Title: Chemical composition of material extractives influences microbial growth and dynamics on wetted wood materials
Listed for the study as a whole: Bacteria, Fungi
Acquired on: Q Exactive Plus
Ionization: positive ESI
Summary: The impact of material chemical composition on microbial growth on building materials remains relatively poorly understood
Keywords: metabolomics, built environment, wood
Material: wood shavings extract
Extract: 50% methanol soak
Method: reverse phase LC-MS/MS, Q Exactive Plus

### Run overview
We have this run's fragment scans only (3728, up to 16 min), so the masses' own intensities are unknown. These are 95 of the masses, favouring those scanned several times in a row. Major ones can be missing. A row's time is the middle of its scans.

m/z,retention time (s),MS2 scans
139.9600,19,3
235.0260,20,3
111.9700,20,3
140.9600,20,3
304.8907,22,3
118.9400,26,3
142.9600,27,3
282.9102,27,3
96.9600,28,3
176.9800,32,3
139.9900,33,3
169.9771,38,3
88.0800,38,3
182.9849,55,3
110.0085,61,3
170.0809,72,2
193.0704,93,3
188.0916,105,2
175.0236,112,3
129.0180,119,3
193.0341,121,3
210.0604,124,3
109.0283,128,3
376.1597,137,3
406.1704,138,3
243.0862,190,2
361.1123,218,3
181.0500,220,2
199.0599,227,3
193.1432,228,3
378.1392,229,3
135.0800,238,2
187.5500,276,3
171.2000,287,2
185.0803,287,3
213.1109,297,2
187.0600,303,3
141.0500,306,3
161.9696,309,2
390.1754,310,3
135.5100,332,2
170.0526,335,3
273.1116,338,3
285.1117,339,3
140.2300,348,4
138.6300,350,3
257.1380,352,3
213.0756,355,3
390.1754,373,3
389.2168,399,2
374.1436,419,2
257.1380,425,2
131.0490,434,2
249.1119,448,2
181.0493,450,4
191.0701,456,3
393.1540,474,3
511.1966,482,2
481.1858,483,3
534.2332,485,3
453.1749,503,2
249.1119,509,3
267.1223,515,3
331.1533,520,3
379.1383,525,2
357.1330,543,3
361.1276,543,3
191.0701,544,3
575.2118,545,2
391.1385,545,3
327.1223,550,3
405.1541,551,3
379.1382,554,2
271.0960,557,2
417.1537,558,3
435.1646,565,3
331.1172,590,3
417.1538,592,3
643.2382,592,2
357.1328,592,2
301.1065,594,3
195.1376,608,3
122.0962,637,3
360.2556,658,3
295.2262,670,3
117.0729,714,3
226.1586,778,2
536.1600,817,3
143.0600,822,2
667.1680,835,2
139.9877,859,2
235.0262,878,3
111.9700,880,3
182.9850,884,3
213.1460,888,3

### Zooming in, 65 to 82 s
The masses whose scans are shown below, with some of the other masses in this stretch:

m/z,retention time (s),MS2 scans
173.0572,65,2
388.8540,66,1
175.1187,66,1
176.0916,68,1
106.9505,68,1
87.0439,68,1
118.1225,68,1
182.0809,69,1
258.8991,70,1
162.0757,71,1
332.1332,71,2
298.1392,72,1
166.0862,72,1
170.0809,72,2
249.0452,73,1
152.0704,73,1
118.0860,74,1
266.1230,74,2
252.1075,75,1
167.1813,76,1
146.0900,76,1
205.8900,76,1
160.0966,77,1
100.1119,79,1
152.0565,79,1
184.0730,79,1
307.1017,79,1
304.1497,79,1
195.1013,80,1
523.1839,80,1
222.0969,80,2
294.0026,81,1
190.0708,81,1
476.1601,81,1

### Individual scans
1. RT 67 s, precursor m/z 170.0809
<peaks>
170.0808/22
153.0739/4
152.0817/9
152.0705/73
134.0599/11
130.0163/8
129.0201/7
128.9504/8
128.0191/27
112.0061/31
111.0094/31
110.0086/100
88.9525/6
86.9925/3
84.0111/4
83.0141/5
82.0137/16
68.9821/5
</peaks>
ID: Ion C8H12NO3+, likely [M+H]+ of C8H11NO3; structure open. Much of the strong signal is not assigned to this ion.

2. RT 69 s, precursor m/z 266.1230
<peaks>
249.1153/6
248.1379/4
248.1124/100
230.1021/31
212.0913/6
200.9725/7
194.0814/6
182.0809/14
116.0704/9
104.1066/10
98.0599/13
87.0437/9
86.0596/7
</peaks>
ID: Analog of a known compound (O=CC(NCC(O)CO)C(O)C(O)C(O)CO); mass difference +12.0000, +C. Ion C10H20NO7+, neutral C10H19NO7. The link is tentative.
Fragment ions:
- 248.1124 C10H18NO6+ (loss of H2O)
- 230.1021 C10H16NO5+ (loss of 2 H2O)
- 212.0913 C10H14NO4+ (loss of 3 H2O)
- 194.0814 C10H12NO3+
- 182.0809 C9H12NO3+
- 116.0704 C5H10NO2+
- 98.0599 C5H8NO+
- 86.0596 C4H8NO+

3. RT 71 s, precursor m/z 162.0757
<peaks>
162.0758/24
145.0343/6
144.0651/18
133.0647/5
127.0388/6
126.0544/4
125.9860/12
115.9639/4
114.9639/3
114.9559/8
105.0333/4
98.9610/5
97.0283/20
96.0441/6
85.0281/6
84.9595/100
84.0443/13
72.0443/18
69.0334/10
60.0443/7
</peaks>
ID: Ion formula C6H12NO4+; adduct and structure open. Much of the strong signal is not assigned to this ion.

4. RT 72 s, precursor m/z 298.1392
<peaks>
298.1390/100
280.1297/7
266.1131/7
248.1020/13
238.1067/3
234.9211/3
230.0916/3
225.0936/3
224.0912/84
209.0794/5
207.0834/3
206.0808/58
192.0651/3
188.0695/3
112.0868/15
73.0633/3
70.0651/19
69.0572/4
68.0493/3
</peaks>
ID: Ion formula C13H20N3O5+; adduct and structure open.
Fragment ions:
- 298.1390 C13H20N3O5+ (precursor)
- 280.1297 C13H18N3O4+ (loss of H2O)
- 266.1131 C12H16N3O4+ (loss of CH4O)
- 248.1020 C12H14N3O3+
- 238.1067 C12H16NO4+ (loss of CH4N2O)
- 224.0912 C11H14NO4+ (loss of C2H6N2O)
- 206.0808 C11H12NO3+ (loss of C2H8N2O2)
- 112.0868 C5H10N3+
- 70.0651 C4H8N+

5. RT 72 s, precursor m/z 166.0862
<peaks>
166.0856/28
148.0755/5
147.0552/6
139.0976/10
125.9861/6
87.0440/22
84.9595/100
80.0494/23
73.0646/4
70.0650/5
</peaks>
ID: Ion C9H12NO2+, likely [M+H]+ of C9H11NO2; structure open. Much of the strong signal is not assigned to this ion.

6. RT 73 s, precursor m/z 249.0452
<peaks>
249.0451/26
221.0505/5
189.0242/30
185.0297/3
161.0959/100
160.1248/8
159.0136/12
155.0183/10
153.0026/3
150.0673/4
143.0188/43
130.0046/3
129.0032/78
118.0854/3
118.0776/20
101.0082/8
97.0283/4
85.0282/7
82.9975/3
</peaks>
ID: Precursor loses C2H4O2 to 189.0242.

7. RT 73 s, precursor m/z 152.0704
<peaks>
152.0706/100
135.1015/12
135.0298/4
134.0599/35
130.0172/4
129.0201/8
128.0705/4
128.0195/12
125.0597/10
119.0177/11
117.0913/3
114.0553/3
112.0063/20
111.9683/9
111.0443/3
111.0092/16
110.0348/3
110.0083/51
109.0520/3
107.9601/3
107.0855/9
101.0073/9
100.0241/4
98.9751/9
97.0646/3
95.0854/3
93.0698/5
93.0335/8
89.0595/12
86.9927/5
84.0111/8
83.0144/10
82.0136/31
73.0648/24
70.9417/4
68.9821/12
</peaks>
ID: Ion C8H10NO2+, likely [M+H]+ of C8H9NO2; structure open.

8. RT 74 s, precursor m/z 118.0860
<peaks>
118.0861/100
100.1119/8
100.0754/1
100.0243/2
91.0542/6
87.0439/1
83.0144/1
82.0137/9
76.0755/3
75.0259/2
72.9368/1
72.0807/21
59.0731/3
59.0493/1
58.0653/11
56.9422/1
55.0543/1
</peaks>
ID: Ion formula C5H12NO2+; adduct and structure open. Class: Carboxylic acids and derivatives.
Fragment ions:
- 118.0861 C5H12NO2+ (precursor)
- 76.0755 C3H10NO+ (loss of C2H2O)
- 72.0807 C4H10N+ (loss of CH2O2)
- 59.0493 C3H7O+ (loss of C2H5NO)
- 58.0653 C3H8N+ (loss of C2H4O2)
- 55.0543 C4H7+ (loss of CH5NO2)

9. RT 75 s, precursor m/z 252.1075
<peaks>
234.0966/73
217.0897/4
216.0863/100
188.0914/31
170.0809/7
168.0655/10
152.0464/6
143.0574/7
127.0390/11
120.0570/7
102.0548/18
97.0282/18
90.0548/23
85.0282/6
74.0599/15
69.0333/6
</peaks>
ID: Ion C9H18NO7+, likely [M+H]+ of C9H17NO7; structure open. Class: Carboxylic acids and derivatives.
Fragment ions:
- 234.0966 C9H16NO6+ (loss of H2O)
- 216.0863 C9H14NO5+ (loss of 2 H2O)
- 188.0914 C8H14NO4+ (loss of CH2O2 + H2O)
- 170.0809 C8H12NO3+
- 168.0655 C8H10NO3+
- 127.0390 C6H7O3+
- 102.0548 C4H8NO2+
- 97.0282 C5H5O2+
- 90.0548 C3H8NO2+
- 85.0282 C4H5O2+
- 74.0599 C3H8NO+
- 69.0333 C4H5O+
Candidates for C9H17NO7 [M+H]+, with the chance of each:
- N-(1-Deoxy-1-fructosyl)alanine, CC(NCC1(O)OC(CO)C(O)C1O)C(=O)O (0.17)
- N-(1-deoxy-fructopyranos-1-yl)-alanine betaine, CC(NCC1(O)OCC(O)C(O)C1O)C(=O)O (0.11)
- CC(NCC(=O)C(O)C(O)C(O)CO)C(=O)O (0.06)
- CC(NC(C=O)C(O)C(O)C(O)CO)C(=O)O (0.04)
- CC(NC1(CO)OCC(O)C(O)C1O)C(=O)O (0.04)
- something else (0.58)

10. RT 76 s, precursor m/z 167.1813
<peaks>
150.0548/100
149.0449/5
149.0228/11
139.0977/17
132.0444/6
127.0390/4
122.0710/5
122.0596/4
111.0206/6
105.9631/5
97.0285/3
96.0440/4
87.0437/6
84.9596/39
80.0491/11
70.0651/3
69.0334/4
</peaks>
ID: Not annotated.

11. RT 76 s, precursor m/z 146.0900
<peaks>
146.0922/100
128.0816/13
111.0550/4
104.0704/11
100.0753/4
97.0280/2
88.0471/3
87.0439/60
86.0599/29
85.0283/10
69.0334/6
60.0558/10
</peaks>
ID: Tentatively 4-guanidinobutanoic acid, NC(N)=NCCCC(=O)O or a related isomer (C5H11N3O2, [M+H]+).
Fragment ions:
- 146.0922 C5H12N3O2+ (precursor)
- 128.0816 C5H10N3O+ (loss of H2O)
- 111.0550 C5H7N2O+ (loss of H2O + NH3)
- 104.0704 C4H10NO2+ (loss of CH2N2)
- 87.0439 C4H7O2+ (loss of CH5N3)
- 86.0599 C4H8NO+ (loss of CH4N2O)
- 85.0283 C4H5O2+ (loss of CH7N3)
- 69.0334 C4H5O+ (loss of CH7N3O)
Candidates for C5H11N3O2 [M+H]+, with the chance of each:
- 4-guanidinobutanoic acid, NC(N)=NCCCC(=O)O (0.38)
- 4-(hydrazinylmethylideneamino)butanoic acid, NN=CNCCCC(=O)O (0.11)
- something else (0.51)

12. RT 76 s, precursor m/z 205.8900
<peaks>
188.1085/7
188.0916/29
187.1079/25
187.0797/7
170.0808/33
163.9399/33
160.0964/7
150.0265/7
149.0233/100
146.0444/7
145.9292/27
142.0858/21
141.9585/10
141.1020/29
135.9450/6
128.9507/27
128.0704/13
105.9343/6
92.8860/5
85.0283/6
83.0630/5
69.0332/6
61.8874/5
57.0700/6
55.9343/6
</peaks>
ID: Unassigned.

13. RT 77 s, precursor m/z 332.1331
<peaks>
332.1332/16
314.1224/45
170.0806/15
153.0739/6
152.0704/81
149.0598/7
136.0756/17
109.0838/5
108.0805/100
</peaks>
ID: Tentatively Pyridoxine + O-Hex, Cc1ncc(COC2OC(CO)C(O)C(O)C2O)c(CO)c1O or a related isomer (C14H21NO8, [M+H]+). Class: Pyridines and derivatives.
Fragment ions:
- 332.1332 C14H22NO8+ (precursor)
- 314.1224 C14H20NO7+ (loss of H2O)
- 170.0806 C8H12NO3+
- 152.0704 C8H10NO2+
- 149.0598 C9H9O2+
- 136.0756 C8H10NO+
- 108.0805 C7H10N+
Candidates for C14H21NO8 [M+H]+, with the chance of each:
- Pyridoxine + O-Hex, Cc1ncc(COC2OC(CO)C(O)C(O)C2O)c(CO)c1O (0.24)
- Cc1ncc(COCC2OC(O)C(O)C(O)C2O)c(CO)c1O (0.06)
- Cc1ncc(COC2(CO)OC(CO)C(O)C2O)c(CO)c1O (0.04)
- something else (0.66)

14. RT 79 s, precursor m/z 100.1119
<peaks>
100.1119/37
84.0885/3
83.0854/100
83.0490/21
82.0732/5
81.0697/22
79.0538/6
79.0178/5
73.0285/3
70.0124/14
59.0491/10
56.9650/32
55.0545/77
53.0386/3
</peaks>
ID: Ion formula C6H14N+; adduct and structure open. Class: Organonitrogen compounds.
Fragment ions:
- 100.1119 C6H14N+ (precursor)
- 83.0854 C6H11+ (loss of NH3)
- 55.0545 C4H7+ (loss of C2H7N)

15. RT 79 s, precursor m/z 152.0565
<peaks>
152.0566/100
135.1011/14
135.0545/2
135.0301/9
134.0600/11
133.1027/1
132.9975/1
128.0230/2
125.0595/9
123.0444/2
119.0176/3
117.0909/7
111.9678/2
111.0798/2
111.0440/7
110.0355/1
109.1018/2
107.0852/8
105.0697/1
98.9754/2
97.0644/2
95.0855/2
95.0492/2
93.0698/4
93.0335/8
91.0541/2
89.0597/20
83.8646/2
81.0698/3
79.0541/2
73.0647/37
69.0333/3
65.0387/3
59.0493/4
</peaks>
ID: Best ion formula, uncertain: C5H6N5O+.

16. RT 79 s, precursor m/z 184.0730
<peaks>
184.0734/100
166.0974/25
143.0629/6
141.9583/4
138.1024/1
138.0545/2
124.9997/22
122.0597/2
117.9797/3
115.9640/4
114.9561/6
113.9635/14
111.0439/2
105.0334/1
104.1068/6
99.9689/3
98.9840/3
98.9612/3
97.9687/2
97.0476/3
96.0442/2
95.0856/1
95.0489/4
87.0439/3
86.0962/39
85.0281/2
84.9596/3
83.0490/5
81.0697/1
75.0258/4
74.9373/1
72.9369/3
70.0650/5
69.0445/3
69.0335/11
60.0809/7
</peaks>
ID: Ion formula C5H15NO4P+; adduct and structure open. Class: Organic phosphoric acids and derivatives.
Fragment ions:
- 184.0734 C5H15NO4P+ (precursor)
- 124.9997 C2H6O4P+ (loss of C3H9N)
- 104.1068 C5H14NO+ (loss of HPO3)
- 98.9840 H4O4P+ (loss of C5H11N)
- 96.0442 C5H6NO+
- 86.0962 C5H12N+ (loss of H3PO4)
- 83.0490 C5H7O+
- 70.0650 C4H8N+
- 69.0335 C4H5O+
- 60.0809 C3H10N+

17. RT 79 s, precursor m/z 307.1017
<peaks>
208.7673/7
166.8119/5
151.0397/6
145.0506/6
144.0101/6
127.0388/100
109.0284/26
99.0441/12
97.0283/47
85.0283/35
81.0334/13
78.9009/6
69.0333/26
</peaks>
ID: Ion formula C12H19O9+; adduct and structure open.
Fragment ions:
- 151.0397 C8H7O3+
- 127.0388 C6H7O3+
- 109.0284 C6H5O2+
- 99.0441 C5H7O2+
- 97.0283 C5H5O2+
- 85.0283 C4H5O2+
- 81.0334 C5H5O+
- 69.0333 C4H5O+

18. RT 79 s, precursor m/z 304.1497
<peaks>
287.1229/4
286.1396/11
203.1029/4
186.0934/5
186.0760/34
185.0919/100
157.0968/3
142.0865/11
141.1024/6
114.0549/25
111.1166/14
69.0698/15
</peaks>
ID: [M+H]+ of C12H21N3O6, probably Nicotianamine, NC(CCNC(CCN1CCC1C(=O)O)C(=O)O)C(=O)O. Class: Carboxylic acids and derivatives.
Fragment ions:
- 287.1229 C12H19N2O6+ (loss of NH3)
- 286.1396 C12H20N3O5+ (loss of H2O)
- 186.0760 C8H12NO4+
- 185.0919 C8H13N2O3+
- 142.0865 C7H12NO2+
- 141.1024 C7H13N2O+
- 114.0549 C5H8NO2+
- 111.1166 C8H15+
- 69.0698 C5H9+
Candidates for C12H21N3O6 [M+H]+, with the chance of each:
- Nicotianamine, NC(CCNC(CCN1CCC1C(=O)O)C(=O)O)C(=O)O (0.72)
- something else (0.28)

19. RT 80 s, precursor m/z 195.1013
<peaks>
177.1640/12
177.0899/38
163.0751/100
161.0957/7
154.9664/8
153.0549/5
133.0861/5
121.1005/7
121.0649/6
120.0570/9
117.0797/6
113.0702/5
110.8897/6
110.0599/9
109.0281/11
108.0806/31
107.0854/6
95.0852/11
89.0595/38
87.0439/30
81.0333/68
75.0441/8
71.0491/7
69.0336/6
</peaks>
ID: Ion formula C11H15O3+; adduct and structure open.
Fragment ions:
- 177.0899 C11H13O2+ (loss of H2O)
- 163.0751 C10H11O2+ (loss of CH4O)
- 153.0549 C8H9O3+ (loss of C3H6)
- 121.1005 C9H13+ (loss of C2H2O3)
- 121.0649 C8H9O+ (loss of C3H6O2)
- 109.0281 C6H5O2+ (loss of C5H10O)
- 107.0854 C8H11+ (loss of C3H4O3)
- 95.0852 C7H11+
- 87.0439 C4H7O2+
- 81.0333 C5H5O+
- 75.0441 C3H7O2+
- 71.0491 C4H7O+
- 69.0336 C4H5O+

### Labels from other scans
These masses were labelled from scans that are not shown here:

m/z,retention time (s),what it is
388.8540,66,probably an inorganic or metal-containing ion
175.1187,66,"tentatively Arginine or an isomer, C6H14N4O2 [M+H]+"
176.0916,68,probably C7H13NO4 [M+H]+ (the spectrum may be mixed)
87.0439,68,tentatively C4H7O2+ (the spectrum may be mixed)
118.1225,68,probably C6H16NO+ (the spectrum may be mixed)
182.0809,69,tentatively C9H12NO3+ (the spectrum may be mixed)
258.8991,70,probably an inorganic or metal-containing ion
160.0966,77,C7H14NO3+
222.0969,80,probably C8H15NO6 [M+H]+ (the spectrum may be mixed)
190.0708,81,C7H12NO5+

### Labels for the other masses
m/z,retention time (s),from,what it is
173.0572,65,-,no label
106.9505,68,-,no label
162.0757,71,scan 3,probably C6H12NO4+ (the spectrum may be mixed)
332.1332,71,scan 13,"tentatively Pyridoxine + O-Hex or an isomer, C14H21NO8 [M+H]+"
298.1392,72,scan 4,C13H20N3O5+
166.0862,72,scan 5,probably C9H11NO2 [M+H]+ (the spectrum may be mixed)
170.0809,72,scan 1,probably C8H11NO3 [M+H]+ (the spectrum may be mixed)
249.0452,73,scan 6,no label
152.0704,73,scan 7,probably C8H9NO2 [M+H]+
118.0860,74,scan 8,C5H12NO2+
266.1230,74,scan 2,C10H20NO7+
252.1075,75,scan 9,probably C9H17NO7 [M+H]+
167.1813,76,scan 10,no label
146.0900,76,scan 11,"tentatively 4-guanidinobutanoic acid or an isomer, C5H11N3O2 [M+H]+"
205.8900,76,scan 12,no label
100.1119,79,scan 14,C6H14N+
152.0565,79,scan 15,tentatively C5H6N5O+
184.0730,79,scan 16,C5H15NO4P+
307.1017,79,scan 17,C12H19O9+
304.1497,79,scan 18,"likely Nicotianamine, C12H21N3O6 [M+H]+"
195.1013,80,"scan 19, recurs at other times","C11H15O3+ (perhaps background, or a peak's tail)"
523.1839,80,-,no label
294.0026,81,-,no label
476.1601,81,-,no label